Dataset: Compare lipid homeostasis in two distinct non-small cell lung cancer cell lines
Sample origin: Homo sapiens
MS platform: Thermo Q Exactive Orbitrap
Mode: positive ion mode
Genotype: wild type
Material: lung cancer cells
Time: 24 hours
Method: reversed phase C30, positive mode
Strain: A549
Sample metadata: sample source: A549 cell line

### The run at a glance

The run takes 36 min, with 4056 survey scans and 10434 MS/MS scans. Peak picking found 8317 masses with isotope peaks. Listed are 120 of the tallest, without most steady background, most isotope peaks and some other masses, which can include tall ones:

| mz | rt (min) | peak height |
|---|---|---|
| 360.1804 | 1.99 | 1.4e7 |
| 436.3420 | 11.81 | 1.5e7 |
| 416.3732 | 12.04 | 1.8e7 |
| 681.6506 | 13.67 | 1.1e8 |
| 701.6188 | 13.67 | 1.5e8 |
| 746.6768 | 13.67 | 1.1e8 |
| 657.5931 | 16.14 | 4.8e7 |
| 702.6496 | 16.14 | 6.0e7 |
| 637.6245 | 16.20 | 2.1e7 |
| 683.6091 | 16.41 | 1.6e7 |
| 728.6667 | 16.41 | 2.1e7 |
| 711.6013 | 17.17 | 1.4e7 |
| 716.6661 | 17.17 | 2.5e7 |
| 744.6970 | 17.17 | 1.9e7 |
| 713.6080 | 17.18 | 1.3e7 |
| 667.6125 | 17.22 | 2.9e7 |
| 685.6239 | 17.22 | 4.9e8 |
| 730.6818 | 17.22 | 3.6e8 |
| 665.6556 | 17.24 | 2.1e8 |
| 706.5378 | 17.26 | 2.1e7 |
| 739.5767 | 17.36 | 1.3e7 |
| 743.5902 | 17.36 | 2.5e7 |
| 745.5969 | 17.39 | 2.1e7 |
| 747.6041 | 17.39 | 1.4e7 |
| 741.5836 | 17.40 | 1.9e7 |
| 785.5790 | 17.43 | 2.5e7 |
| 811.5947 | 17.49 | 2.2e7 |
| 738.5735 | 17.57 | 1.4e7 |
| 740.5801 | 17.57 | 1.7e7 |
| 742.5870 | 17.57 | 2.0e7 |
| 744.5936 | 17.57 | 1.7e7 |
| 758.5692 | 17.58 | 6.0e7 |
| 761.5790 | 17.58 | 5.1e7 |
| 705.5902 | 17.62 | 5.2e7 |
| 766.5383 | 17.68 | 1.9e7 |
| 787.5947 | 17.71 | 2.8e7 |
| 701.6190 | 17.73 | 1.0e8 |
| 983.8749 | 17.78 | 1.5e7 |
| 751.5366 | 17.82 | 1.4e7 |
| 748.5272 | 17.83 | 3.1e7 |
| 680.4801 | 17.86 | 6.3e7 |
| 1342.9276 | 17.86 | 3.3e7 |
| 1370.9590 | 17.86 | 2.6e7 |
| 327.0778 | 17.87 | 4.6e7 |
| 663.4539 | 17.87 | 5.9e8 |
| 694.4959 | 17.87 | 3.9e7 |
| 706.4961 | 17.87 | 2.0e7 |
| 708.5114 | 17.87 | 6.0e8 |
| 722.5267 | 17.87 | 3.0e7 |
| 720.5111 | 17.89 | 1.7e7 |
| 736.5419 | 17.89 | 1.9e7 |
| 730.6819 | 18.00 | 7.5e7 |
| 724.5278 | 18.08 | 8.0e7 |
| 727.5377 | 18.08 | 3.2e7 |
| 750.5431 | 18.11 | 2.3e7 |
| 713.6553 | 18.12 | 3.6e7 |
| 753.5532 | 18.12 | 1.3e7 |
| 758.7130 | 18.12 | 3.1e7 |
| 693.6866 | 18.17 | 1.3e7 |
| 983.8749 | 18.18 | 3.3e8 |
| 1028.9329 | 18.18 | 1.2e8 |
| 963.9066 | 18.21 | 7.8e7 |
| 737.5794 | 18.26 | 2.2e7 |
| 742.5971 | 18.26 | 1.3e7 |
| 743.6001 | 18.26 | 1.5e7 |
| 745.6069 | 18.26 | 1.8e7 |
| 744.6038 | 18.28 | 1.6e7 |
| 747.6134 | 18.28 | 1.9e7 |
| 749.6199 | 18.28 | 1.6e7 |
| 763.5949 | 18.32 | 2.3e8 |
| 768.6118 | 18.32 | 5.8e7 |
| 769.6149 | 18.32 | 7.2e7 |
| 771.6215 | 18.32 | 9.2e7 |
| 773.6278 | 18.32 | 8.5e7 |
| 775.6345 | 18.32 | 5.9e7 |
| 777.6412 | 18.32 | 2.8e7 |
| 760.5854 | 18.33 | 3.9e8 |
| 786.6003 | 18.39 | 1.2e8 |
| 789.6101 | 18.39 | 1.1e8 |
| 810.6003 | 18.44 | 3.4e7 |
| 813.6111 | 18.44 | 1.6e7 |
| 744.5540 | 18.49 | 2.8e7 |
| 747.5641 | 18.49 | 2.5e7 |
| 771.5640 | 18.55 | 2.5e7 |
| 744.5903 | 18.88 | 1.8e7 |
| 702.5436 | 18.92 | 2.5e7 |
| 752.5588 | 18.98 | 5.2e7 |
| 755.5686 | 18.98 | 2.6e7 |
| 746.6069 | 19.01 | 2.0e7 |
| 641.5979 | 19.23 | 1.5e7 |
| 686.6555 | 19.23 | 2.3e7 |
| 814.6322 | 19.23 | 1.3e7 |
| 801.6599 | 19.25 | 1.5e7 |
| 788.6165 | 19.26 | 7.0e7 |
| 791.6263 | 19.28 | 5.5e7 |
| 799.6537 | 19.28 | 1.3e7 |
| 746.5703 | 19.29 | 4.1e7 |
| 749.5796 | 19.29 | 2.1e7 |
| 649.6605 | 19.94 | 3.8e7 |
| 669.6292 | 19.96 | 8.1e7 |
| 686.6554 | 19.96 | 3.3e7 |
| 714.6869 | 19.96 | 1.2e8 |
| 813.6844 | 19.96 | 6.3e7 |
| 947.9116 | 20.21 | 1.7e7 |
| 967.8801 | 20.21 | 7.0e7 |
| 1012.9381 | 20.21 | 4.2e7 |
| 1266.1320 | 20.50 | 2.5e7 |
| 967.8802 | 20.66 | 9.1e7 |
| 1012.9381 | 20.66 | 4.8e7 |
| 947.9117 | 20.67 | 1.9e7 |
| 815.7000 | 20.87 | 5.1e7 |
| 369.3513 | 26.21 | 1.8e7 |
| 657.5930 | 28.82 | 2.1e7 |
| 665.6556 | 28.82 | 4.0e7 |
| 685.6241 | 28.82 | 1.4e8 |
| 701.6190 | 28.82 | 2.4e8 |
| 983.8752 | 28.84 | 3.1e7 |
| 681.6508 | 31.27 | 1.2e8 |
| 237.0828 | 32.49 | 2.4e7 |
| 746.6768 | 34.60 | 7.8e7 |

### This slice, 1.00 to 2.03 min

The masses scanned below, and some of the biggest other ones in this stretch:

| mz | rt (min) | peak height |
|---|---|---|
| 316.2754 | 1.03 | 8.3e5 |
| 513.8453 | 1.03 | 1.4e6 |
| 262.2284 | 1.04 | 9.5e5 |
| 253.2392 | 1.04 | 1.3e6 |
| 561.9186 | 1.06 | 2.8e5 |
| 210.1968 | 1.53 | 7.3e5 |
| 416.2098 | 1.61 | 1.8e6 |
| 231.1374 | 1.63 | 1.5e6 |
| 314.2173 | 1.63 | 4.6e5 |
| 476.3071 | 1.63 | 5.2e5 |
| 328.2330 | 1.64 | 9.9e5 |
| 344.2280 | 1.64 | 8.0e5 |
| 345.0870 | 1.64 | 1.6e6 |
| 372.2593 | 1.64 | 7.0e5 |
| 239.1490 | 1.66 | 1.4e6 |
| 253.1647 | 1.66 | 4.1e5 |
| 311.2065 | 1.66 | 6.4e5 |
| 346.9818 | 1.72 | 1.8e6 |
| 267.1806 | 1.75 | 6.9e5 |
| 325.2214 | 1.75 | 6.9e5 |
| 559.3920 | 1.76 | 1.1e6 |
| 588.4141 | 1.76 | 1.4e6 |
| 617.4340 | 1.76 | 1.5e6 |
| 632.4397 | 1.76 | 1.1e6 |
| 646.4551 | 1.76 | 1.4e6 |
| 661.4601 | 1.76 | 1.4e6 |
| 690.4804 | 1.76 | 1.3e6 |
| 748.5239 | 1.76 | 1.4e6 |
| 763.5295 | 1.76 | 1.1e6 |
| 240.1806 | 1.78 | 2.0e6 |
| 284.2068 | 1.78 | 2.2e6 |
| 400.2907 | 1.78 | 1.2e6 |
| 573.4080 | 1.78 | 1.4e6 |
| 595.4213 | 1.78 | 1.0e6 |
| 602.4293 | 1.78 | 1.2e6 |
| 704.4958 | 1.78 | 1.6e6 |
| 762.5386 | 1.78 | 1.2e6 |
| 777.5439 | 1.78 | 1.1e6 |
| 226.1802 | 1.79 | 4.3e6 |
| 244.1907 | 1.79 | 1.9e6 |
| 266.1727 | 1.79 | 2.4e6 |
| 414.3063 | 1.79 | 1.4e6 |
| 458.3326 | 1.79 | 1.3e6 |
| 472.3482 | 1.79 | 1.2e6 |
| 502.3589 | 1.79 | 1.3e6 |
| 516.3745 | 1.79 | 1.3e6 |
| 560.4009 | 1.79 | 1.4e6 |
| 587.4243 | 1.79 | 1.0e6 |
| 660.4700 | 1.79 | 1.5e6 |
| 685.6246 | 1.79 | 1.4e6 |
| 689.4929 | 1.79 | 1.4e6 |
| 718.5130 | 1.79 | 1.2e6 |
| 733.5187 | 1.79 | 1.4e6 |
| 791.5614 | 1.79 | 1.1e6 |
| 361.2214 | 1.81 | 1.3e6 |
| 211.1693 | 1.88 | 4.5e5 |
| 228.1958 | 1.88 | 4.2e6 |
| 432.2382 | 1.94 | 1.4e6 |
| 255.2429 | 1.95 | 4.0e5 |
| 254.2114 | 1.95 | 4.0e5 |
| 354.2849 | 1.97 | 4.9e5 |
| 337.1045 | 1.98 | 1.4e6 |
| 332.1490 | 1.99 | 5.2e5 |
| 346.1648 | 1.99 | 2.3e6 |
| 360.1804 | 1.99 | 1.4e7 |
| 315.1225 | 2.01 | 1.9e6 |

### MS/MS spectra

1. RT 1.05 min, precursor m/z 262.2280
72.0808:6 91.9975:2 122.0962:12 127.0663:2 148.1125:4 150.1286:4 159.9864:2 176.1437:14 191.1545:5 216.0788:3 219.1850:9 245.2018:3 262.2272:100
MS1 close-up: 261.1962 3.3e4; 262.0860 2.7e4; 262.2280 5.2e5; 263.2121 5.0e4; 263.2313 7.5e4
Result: Best formula C16H27N3 as [M+H]+; not identified further.
Fragment ions:
  262.2272 C16H28N3+ (precursor)
  245.2018 C16H25N2+ loss of NH3
  219.1850 C14H23N2+ loss of C2H5N
  191.1545 C12H19N2+ loss of C4H9N
  176.1437 C12H18N+ loss of C4H10N2
  148.1125 C10H14N+ loss of C6H14N2
  122.0962 C8H12N+ loss of C8H16N2
  72.0808 C4H10N+ loss of C12H18N2

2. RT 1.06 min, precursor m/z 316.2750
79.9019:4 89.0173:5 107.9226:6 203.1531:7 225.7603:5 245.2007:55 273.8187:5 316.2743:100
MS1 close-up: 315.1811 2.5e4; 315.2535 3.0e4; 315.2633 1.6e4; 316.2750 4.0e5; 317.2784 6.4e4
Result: Tentative formulas, best first: C20H34N3+, score 0.43.

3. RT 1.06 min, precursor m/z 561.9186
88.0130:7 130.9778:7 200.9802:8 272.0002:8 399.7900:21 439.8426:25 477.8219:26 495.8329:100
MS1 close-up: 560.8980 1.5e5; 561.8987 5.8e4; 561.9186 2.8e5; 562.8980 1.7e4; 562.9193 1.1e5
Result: Reads as inorganic or metal-containing ion.

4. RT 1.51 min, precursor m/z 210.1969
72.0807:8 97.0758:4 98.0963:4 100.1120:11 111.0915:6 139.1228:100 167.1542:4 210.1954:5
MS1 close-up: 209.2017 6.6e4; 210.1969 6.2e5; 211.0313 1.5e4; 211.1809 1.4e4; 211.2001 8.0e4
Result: Composition C12H24N3+; not identified further.
Fragment ions:
  210.1954 C12H24N3+ (precursor)
  167.1542 C10H19N2+ loss of C2H5N
  139.1228 C8H15N2+ loss of C4H9N
  111.0915 C6H11N2+ loss of C6H13N
  100.1120 C6H14N+ loss of C6H10N2
  97.0758 C5H9N2+ loss of C7H15N
  72.0807 C4H10N+ loss of C8H14N2

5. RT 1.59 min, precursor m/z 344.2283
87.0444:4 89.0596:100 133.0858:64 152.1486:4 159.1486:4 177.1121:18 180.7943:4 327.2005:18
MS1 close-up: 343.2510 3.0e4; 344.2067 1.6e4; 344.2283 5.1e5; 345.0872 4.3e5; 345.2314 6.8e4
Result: Best structure, with high confidence: heptaethylene glycol, OCCOCCOCCOCCOCCOCCOCCO (C14H30O8, [M+NH4]+). Class: Organooxygen compounds.
Candidates for C14H30O8 [M+NH4]+, with the chance of each:
  heptaethylene glycol, OCCOCCOCCOCCOCCOCCOCCO: 0.95
  none of these: 0.05
Fragment ions:
  327.2005 C14H31O8+ loss of NH3
  177.1121 C8H17O4+
  133.0858 C6H13O3+
  89.0596 C4H9O2+

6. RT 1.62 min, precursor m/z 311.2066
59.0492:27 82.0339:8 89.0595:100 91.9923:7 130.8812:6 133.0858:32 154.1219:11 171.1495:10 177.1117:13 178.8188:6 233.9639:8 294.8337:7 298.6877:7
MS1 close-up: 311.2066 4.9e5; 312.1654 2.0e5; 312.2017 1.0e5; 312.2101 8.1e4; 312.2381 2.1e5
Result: Ion C14H31O7+, likely [M+H]+ of C14H30O7; structure open. Class: Organooxygen compounds. A better scan would help confirm this.
Candidates for C14H30O7 [M+H]+, with the chance of each:
  CC(O)COC(C)COCCOCCOCCOCCO (in silico): 0.07
  CC(CO)OCC(C)OCCOCCOCCOCCO (in silico): 0.06
  CC(O)COCCOCCOCCOCCOCC(C)O (in silico): 0.03
  none of these: 0.84
Fragment ions:
  177.1117 C8H17O4+ loss of C6H14O3
  133.0858 C6H13O3+ loss of C8H18O4
  89.0595 C4H9O2+
  59.0492 C3H7O+

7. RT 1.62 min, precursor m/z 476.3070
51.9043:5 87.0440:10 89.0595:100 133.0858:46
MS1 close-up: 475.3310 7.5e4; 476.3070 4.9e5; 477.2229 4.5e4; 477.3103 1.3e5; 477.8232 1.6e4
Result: Best structure, with high confidence: decaethylene glycol, OCCOCCOCCOCCOCCOCCOCCOCCOCCOCCO (C20H42O11, [M+NH4]+). Class: Organooxygen compounds.
Candidates for C20H42O11 [M+NH4]+, with the chance of each:
  decaethylene glycol, OCCOCCOCCOCCOCCOCCOCCOCCOCCOCCO: 0.91
  none of these: 0.09
Fragment ions:
  133.0858 C6H13O3+
  89.0595 C4H9O2+
  87.0440 C4H7O2+

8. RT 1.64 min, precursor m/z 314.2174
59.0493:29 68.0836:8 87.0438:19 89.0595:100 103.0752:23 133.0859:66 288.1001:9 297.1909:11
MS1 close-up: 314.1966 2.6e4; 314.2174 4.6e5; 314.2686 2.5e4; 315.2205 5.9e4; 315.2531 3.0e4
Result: Ion C13H32NO7+, likely [M+NH4]+ of C13H28O7; structure open. Class: Organooxygen compounds.
Fragment ions:
  297.1909 C13H29O7+ loss of NH3
  133.0859 C6H13O3+
  103.0752 C5H11O2+
  89.0595 C4H9O2+
  87.0438 C4H7O2+
  59.0493 C3H7O+

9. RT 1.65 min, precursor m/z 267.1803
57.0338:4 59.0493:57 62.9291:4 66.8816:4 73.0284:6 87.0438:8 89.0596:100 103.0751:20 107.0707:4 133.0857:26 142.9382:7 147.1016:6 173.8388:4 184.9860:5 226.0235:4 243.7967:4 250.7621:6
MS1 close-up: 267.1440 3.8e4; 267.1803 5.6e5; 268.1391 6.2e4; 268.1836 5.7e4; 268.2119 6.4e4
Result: Ion C12H27O6+, likely [M+H]+ of C12H26O6; structure open. Class: Organooxygen compounds.
Candidates for C12H26O6 [M+H]+, with the chance of each:
  CC(O)COCCOCCOCCOCC(C)O: 0.08
  CC(CO)OCCOCCOCCOC(C)CO: 0.05
  OCCCOCCOCCOCCOCCCO: 0.05
  CC(CO)OCC(C)OCCOCCOCCO (in silico): 0.04
  CC(O)COC(C)COCCOCCOCCO (in silico): 0.03
  none of these: 0.75
Fragment ions:
  147.1016 C7H15O3+ loss of C5H12O3
  133.0857 C6H13O3+ loss of C6H14O3
  107.0707 C4H11O3+ loss of C8H16O3
  103.0751 C5H11O2+ loss of C7H16O4
  89.0596 C4H9O2+ loss of C8H18O4
  87.0438 C4H7O2+
  73.0284 C3H5O2+
  59.0493 C3H7O+

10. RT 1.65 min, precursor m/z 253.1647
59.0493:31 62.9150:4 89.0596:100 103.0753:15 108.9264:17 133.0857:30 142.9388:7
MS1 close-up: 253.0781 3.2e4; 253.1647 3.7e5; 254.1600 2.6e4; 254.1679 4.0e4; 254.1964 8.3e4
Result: Ion C11H25O6+, likely [M+H]+ of C11H24O6; structure open. Class: Organooxygen compounds.
Candidates for C11H24O6 [M+H]+, with the chance of each:
  CC(CO)OCCOCCOCCOCCO (in silico): 0.11
  none of these: 0.89
Fragment ions:
  133.0857 C6H13O3+ loss of C5H12O3
  103.0753 C5H11O2+ loss of C6H14O4
  89.0596 C4H9O2+ loss of C7H16O4
  59.0493 C3H7O+ loss of C8H18O5

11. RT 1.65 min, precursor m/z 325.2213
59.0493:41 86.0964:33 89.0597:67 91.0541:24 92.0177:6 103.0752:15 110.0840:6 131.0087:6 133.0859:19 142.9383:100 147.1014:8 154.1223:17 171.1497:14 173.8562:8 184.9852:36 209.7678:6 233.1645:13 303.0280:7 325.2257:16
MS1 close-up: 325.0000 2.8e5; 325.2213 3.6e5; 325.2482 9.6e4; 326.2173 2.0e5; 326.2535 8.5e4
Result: Fragments with one fitting formula: 171.1497 C9H19N2O+, 133.0859 C6H13O3+, 91.0541 C7H7+, 89.0597 C4H9O2+, 86.0964 C5H12N+, 59.0493 C3H7O+. Often a marker: 133.0859 (polyethylene glycol unit), 91.0541 (benzyl or tropylium), 89.0597 (polyethylene glycol unit); isomers are possible. The spectrum may be mixed.

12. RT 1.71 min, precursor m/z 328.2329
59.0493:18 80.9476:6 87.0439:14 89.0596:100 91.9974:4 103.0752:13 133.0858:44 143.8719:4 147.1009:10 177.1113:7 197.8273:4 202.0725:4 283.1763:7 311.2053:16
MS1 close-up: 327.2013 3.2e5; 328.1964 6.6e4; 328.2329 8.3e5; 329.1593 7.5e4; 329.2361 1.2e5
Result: Appears at about the same time as scan 6, and together they fit one molecule, C14H30O7, as [M+H]+ there and [M+NH4]+ here. Tentatively COCCOCCOCCOCCOCCOCCOC (C14H30O7, [M+NH4]+). Class: Organooxygen compounds.
Candidates for C14H30O7 [M+NH4]+, with the chance of each:
  COCCOCCOCCOCCOCCOCCOC: 0.59
  none of these: 0.41
Fragment ions:
  311.2053 C14H31O7+ loss of NH3
  283.1763 C12H27O7+ loss of C2H7N
  177.1113 C8H17O4+
  147.1009 C7H15O3+
  133.0858 C6H13O3+
  103.0752 C5H11O2+
  89.0596 C4H9O2+
  87.0439 C4H7O2+
  59.0493 C3H7O+

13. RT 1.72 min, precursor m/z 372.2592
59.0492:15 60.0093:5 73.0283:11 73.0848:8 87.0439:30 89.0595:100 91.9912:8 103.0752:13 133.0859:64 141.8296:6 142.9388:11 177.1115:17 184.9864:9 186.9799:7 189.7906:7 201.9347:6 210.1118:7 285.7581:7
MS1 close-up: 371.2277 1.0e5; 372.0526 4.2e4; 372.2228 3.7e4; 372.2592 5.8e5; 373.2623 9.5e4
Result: Ion C16H38NO8+, likely [M+NH4]+ of C16H34O8; structure open. Class: Organooxygen compounds.
Fragment ions:
  177.1115 C8H17O4+
  133.0859 C6H13O3+
  103.0752 C5H11O2+
  89.0595 C4H9O2+
  87.0439 C4H7O2+
  73.0283 C3H5O2+
  59.0492 C3H7O+

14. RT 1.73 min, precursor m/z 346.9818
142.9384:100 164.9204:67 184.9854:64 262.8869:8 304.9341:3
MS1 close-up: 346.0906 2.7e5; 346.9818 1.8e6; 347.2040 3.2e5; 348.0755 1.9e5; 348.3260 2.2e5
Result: Reads as inorganic or metal-containing ion.

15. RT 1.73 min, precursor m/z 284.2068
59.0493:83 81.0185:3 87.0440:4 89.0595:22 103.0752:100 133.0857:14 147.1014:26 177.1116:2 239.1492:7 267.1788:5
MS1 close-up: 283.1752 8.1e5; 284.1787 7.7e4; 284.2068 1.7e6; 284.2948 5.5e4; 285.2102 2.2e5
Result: Appears at about the same time as scan 9, and together they fit one molecule, C12H26O6, as [M+H]+ there and [M+NH4]+ here. [M+NH4]+ of C12H26O6, probably 2,5,8,11,14,17-Hexaoxaoctadecane, COCCOCCOCCOCCOCCOC. Class: Organooxygen compounds.
Candidates for C12H26O6 [M+NH4]+, with the chance of each:
  2,5,8,11,14,17-Hexaoxaoctadecane, COCCOCCOCCOCCOCCOC: 0.86
  none of these: 0.14
Fragment ions:
  267.1788 C12H27O6+ loss of NH3
  239.1492 C10H23O6+ loss of C2H7N
  147.1014 C7H15O3+
  133.0857 C6H13O3+
  103.0752 C5H11O2+
  89.0595 C4H9O2+
  59.0493 C3H7O+

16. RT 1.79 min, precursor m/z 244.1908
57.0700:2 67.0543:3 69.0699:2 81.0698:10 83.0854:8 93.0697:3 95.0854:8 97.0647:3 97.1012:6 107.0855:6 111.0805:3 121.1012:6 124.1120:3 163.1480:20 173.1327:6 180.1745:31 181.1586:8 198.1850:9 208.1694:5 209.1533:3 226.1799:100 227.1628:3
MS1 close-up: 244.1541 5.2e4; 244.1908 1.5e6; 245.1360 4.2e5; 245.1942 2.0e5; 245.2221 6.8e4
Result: Ion C13H26NO3+, likely [M+H]+ of C13H25NO3; structure open. Class: Fatty Acyls.
Candidates for C13H25NO3 [M+H]+, with the chance of each:
  13-amino-13-oxotridecanoic acid, NC(=O)CCCCCCCCCCCC(=O)O (in silico): 0.21
  none of these: 0.79
Fragment ions:
  226.1799 C13H24NO2+ loss of H2O
  208.1694 C13H22NO+ loss of 2 H2O
  198.1850 C12H24NO+ loss of CH2O2
  181.1586 C12H21O+ loss of CH5NO2
  180.1745 C12H22N+ loss of CH2O2 + H2O
  173.1327 C13H17+
  163.1480 C12H19+
  121.1012 C9H13+
  107.0855 C8H11+
  97.1012 C7H13+ loss of C6H13NO3
  95.0854 C7H11+ loss of C6H15NO3
  83.0854 C6H11+ loss of C7H15NO3
  81.0698 C6H9+ loss of C7H17NO3

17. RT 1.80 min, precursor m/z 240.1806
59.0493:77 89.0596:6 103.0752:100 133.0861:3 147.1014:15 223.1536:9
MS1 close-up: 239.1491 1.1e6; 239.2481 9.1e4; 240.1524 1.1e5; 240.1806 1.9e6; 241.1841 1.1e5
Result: Best structure, with high confidence: Tetraglyme, COCCOCCOCCOCCOC (C10H22O5, [M+NH4]+). Class: Organooxygen compounds.
Candidates for C10H22O5 [M+NH4]+, with the chance of each:
  Tetraglyme, COCCOCCOCCOCCOC: 0.99
  none of these: 0.01
Fragment ions:
  223.1536 C10H23O5+ loss of NH3
  147.1014 C7H15O3+
  103.0752 C5H11O2+
  89.0596 C4H9O2+
  59.0493 C3H7O+

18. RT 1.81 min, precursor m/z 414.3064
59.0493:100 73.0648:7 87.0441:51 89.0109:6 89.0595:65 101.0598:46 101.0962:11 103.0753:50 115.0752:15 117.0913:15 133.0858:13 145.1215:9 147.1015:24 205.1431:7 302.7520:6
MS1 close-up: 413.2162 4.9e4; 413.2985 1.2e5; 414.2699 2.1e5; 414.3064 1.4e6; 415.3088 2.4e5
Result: Ion C19H44NO8+, likely [M+NH4]+ of C19H40O8; structure open. Class: Organooxygen compounds.
Candidates for C19H40O8 [M+NH4]+, with the chance of each:
  CC(CO)OCC(C)OCC(C)OCC(C)OCC(C)OCCOCCO (in silico): 0.08
  CC(O)COC(C)COC(C)COC(C)COC(C)COCCOCCO (in silico): 0.03
  none of these: 0.89
Fragment ions:
  205.1431 C10H21O4+
  147.1015 C7H15O3+
  145.1215 C8H17O2+
  133.0858 C6H13O3+
  117.0913 C6H13O2+
  115.0752 C6H11O2+
  103.0753 C5H11O2+
  101.0962 C6H13O+
  101.0598 C5H9O2+
  89.0595 C4H9O2+
  87.0441 C4H7O2+
  73.0648 C4H9O+
  59.0493 C3H7O+

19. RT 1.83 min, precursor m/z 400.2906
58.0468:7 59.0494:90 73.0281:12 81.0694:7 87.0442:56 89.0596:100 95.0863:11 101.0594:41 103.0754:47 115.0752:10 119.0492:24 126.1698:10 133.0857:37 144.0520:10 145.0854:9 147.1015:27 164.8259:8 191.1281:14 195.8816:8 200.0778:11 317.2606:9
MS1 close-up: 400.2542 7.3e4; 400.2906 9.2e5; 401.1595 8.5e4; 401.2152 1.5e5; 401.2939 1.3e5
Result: Ion C18H42NO8+, likely [M+NH4]+ of C18H38O8; structure open. Class: Organooxygen compounds.
Fragment ions:
  191.1281 C9H19O4+
  147.1015 C7H15O3+
  145.0854 C7H13O3+
  133.0857 C6H13O3+
  119.0492 C8H7O+
  115.0752 C6H11O2+
  103.0754 C5H11O2+
  101.0594 C5H9O2+
  95.0863 C7H11+
  89.0596 C4H9O2+
  87.0442 C4H7O2+
  81.0694 C6H9+
  73.0281 C3H5O2+
  59.0494 C3H7O+

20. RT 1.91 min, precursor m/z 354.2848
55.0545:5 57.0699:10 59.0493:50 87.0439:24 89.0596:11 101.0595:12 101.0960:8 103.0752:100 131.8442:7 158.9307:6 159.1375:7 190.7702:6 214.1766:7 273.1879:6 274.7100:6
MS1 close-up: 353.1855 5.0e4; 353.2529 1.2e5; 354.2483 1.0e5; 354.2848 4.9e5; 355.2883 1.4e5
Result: Ion C17H40NO6+, likely [M+NH4]+ of C17H36O6; structure open. Class: Organooxygen compounds.
Candidates for C17H36O6 [M+NH4]+, with the chance of each:
  CCCCOCCOCCOCOCCOCCOCCCC: 0.24
  none of these: 0.76
Fragment ions:
  159.1375 C9H19O2+
  103.0752 C5H11O2+
  101.0960 C6H13O+
  101.0595 C5H9O2+
  89.0596 C4H9O2+
  87.0439 C4H7O2+
  59.0493 C3H7O+
  57.0699 C4H9+
  55.0545 C4H7+

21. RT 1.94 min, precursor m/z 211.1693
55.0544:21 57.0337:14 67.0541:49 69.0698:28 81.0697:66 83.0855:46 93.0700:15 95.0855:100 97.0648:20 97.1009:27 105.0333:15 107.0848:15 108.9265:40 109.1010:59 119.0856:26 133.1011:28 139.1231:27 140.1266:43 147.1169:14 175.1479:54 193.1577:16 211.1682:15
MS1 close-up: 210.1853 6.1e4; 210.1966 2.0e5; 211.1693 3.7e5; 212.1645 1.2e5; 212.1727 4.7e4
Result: Probably FA 13:1;O, C13H24O3, as [M+H-H2O]+.
Fragment ions:
  211.1682 C13H23O2+ (precursor)
  193.1577 C13H21O+ loss of H2O
  175.1479 C13H19+ loss of 2 H2O
  147.1169 C11H15+
  133.1011 C10H13+
  109.1010 C8H13+ loss of C5H10O2
  107.0848 C8H11+ loss of C5H12O2
  97.1009 C7H13+ loss of C6H10O2
  97.0648 C6H9O+ loss of C7H14O
  95.0855 C7H11+ loss of C6H12O2
  93.0700 C7H9+ loss of C6H14O2
  83.0855 C6H11+ loss of C7H12O2
  81.0697 C6H9+ loss of C7H14O2
  69.0698 C5H9+ loss of C8H14O2
  67.0541 C5H7+ loss of C8H16O2
  57.0337 C3H5O+ loss of C10H18O
  55.0544 C4H7+ loss of C9H16O2

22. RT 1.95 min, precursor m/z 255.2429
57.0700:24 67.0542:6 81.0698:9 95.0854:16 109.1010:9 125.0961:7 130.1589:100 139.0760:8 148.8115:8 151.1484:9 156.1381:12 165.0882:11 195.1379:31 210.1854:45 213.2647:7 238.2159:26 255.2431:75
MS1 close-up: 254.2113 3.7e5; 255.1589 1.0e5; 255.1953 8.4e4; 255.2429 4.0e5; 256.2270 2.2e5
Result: Composition C15H31N2O+; not identified further.
Fragment ions:
  255.2431 C15H31N2O+ (precursor)
  238.2159 C15H28NO+ loss of NH3
  210.1854 C13H24NO+ loss of C2H7N
  156.1381 C9H18NO+ loss of C6H13N
  151.1484 C11H19+ loss of C4H12N2O
  130.1589 C8H20N+ loss of C7H11NO
  125.0961 C8H13O+ loss of C7H18N2
  109.1010 C8H13+ loss of C7H18N2O
  95.0854 C7H11+ loss of C8H20N2O
  81.0698 C6H9+ loss of C9H22N2O
  67.0542 C5H7+ loss of C10H24N2O
  57.0700 C4H9+ loss of C11H22N2O

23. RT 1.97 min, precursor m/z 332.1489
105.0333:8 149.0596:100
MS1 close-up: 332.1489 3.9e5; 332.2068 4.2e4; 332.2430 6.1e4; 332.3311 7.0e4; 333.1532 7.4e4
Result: Best structure, with high confidence: Diethylene glycol dibenzoate, O=C(OCCOCCOC(=O)c1ccccc1)c1ccccc1 (C18H18O5, [M+NH4]+). Class: Benzene and substituted derivatives.
Candidates for C18H18O5 [M+NH4]+, with the chance of each:
  Diethylene glycol dibenzoate, O=C(OCCOCCOC(=O)c1ccccc1)c1ccccc1: 0.92
  none of these: 0.08
Fragment ions:
  149.0596 C9H9O2+ loss of C9H13NO3
  105.0333 C7H5O+ benzoyl

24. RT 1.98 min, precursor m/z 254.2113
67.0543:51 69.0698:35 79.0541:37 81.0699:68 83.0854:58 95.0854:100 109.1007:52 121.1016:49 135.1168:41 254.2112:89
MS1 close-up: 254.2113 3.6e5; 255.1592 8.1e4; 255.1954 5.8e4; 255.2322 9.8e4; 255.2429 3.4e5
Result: Composition C15H28NO2+; not identified further.
Fragment ions:
  254.2112 C15H28NO2+ (precursor)
  135.1168 C10H15+ loss of C5H13NO2
  121.1016 C9H13+ loss of C6H15NO2
  109.1007 C8H13+ loss of C7H15NO2
  95.0854 C7H11+ loss of C8H17NO2
  83.0854 C6H11+ loss of C9H17NO2
  81.0699 C6H9+ loss of C9H19NO2
  79.0541 C6H7+ loss of C9H21NO2
  69.0698 C5H9+ loss of C10H19NO2
  67.0543 C5H7+ loss of C10H21NO2

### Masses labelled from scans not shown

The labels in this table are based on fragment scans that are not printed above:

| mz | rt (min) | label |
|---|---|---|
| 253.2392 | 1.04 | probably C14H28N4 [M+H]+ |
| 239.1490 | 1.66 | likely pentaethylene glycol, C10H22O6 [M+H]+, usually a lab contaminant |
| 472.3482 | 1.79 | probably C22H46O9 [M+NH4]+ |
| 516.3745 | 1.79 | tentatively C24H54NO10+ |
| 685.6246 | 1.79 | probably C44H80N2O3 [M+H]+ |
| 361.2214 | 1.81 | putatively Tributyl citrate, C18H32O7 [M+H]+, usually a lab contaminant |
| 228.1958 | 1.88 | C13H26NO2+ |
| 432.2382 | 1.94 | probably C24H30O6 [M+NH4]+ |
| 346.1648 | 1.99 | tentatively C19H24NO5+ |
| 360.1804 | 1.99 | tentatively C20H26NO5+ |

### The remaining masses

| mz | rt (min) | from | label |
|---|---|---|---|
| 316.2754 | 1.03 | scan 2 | unknown |
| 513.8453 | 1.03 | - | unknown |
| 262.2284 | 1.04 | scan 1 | probably C16H27N3 [M+H]+ |
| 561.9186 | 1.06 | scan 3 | probably an inorganic or metal-containing ion |
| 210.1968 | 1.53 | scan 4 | C12H24N3+ |
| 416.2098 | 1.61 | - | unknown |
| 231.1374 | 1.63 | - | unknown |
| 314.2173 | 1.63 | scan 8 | probably C13H28O7 [M+NH4]+ |
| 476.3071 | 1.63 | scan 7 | decaethylene glycol, C20H42O11 [M+NH4]+, usually a lab contaminant |
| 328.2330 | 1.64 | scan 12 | tentatively COCCOCCOCCOCCOCCOCCOC, C14H30O7 [M+NH4]+, usually a lab contaminant |
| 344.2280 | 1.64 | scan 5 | heptaethylene glycol, C14H30O8 [M+NH4]+, usually a lab contaminant |
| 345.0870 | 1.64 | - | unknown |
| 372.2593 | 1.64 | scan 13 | probably C16H34O8 [M+NH4]+ |
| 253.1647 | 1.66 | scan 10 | probably C11H24O6 [M+H]+ |
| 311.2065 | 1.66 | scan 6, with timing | probably [M+H]+ of the molecule that gives 328.2330 (tentatively COCCOCCOCCOCCOCCOCCOC), usually a lab contaminant |
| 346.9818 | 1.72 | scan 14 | probably an inorganic or metal-containing ion |
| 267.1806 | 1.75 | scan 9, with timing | probably [M+H]+ of the molecule that gives 284.2068 (likely 2,5,8,11,14,17-Hexaoxaoctadecane), usually a lab contaminant |
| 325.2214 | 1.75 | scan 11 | unknown |
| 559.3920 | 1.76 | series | probably a PEG-type polymer or detergent, one of a series with steps of C2H4O |
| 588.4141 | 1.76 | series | probably a PEG-type polymer or detergent, one of a series with steps of C2H4O |
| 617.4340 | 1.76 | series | probably a PEG-type polymer or detergent, one of a series with steps of C2H4O |
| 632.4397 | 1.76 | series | probably a PEG-type polymer or detergent, one of a series with steps of C2H4O |
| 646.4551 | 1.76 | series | probably a PEG-type polymer or detergent, one of a series with steps of C2H4O |
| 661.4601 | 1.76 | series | probably a PEG-type polymer or detergent, one of a series with steps of C2H4O |
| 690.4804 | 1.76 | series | probably a PEG-type polymer or detergent, one of a series with steps of C2H4O |
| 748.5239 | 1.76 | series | probably a PEG-type polymer or detergent, one of a series with steps of C2H4O |
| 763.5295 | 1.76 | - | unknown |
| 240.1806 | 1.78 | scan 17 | Tetraglyme, C10H22O5 [M+NH4]+, usually a lab contaminant |
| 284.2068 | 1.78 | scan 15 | likely 2,5,8,11,14,17-Hexaoxaoctadecane, C12H26O6 [M+NH4]+, usually a lab contaminant |
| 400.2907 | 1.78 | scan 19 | probably C18H38O8 [M+NH4]+ |
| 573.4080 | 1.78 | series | probably a PEG-type polymer or detergent, one of a series with steps of C2H4O |
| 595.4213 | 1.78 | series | probably a PEG-type polymer or detergent, one of a series with steps of C2H4O |
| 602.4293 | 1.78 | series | probably a PEG-type polymer or detergent, one of a series with steps of C2H4O |
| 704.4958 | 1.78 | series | probably a PEG-type polymer or detergent, one of a series with steps of C2H4O |
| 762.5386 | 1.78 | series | probably a PEG-type polymer or detergent, one of a series with steps of C2H4O |
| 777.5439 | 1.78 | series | probably a PEG-type polymer or detergent, one of a series with steps of C2H4O |
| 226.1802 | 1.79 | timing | probably [M+H-H2O]+ of the molecule that gives 244.1907 (C13H25NO3) |
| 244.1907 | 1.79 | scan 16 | probably C13H25NO3 [M+H]+ |
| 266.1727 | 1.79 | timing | probably [M+Na]+ of the molecule that gives 244.1907 (C13H25NO3) |
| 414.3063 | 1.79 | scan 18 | probably C19H40O8 [M+NH4]+ |
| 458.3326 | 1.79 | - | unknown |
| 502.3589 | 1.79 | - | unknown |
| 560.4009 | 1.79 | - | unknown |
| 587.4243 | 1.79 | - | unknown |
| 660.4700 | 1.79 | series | probably a PEG-type polymer or detergent, one of a series with steps of C2H4O |
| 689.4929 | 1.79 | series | probably a PEG-type polymer or detergent, one of a series with steps of C2H4O |
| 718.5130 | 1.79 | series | probably a PEG-type polymer or detergent, one of a series with steps of C2H4O |
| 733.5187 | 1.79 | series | probably a PEG-type polymer or detergent, one of a series with steps of C2H4O |
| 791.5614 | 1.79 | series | probably a PEG-type polymer or detergent, one of a series with steps of C2H4O |
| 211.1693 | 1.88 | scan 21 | likely FA 13:1;O, C13H24O3 [M+H-H2O]+ |
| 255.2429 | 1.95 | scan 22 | C15H31N2O+ |
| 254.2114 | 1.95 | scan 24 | C15H28NO2+ |
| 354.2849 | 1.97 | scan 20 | probably C17H36O6 [M+NH4]+ |
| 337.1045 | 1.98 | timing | probably [M+Na]+ of the molecule that gives 332.1490 (Diethylene glycol dibenzoate), usually a lab contaminant |
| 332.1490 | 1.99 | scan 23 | Diethylene glycol dibenzoate, C18H18O5 [M+NH4]+, usually a lab contaminant |
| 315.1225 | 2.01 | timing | probably [M+H]+ of the molecule that gives 332.1490 (Diethylene glycol dibenzoate), usually a lab contaminant |

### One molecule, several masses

- At 1.64 min, 2 masses probably come from one molecule, tentatively COCCOCCOCCOCCOCCOCCOC (C14H30O7), usually a lab contaminant: 328.2330 [M+NH4]+ and 311.2065 [M+H]+.
- At 1.78 min, 2 masses probably come from one molecule, likely 2,5,8,11,14,17-Hexaoxaoctadecane (C12H26O6), usually a lab contaminant: 284.2068 [M+NH4]+ and 267.1806 [M+H]+.
- At 1.79 min, 3 masses probably come from one molecule, C13H25NO3: 244.1907 [M+H]+, 266.1727 [M+Na]+ and 226.1802 [M+H-H2O]+.
- At 1.99 min, 3 masses probably come from one molecule, Diethylene glycol dibenzoate (C18H18O5), usually a lab contaminant: 332.1490 [M+NH4]+, 315.1225 [M+H]+ and 337.1045 [M+Na]+.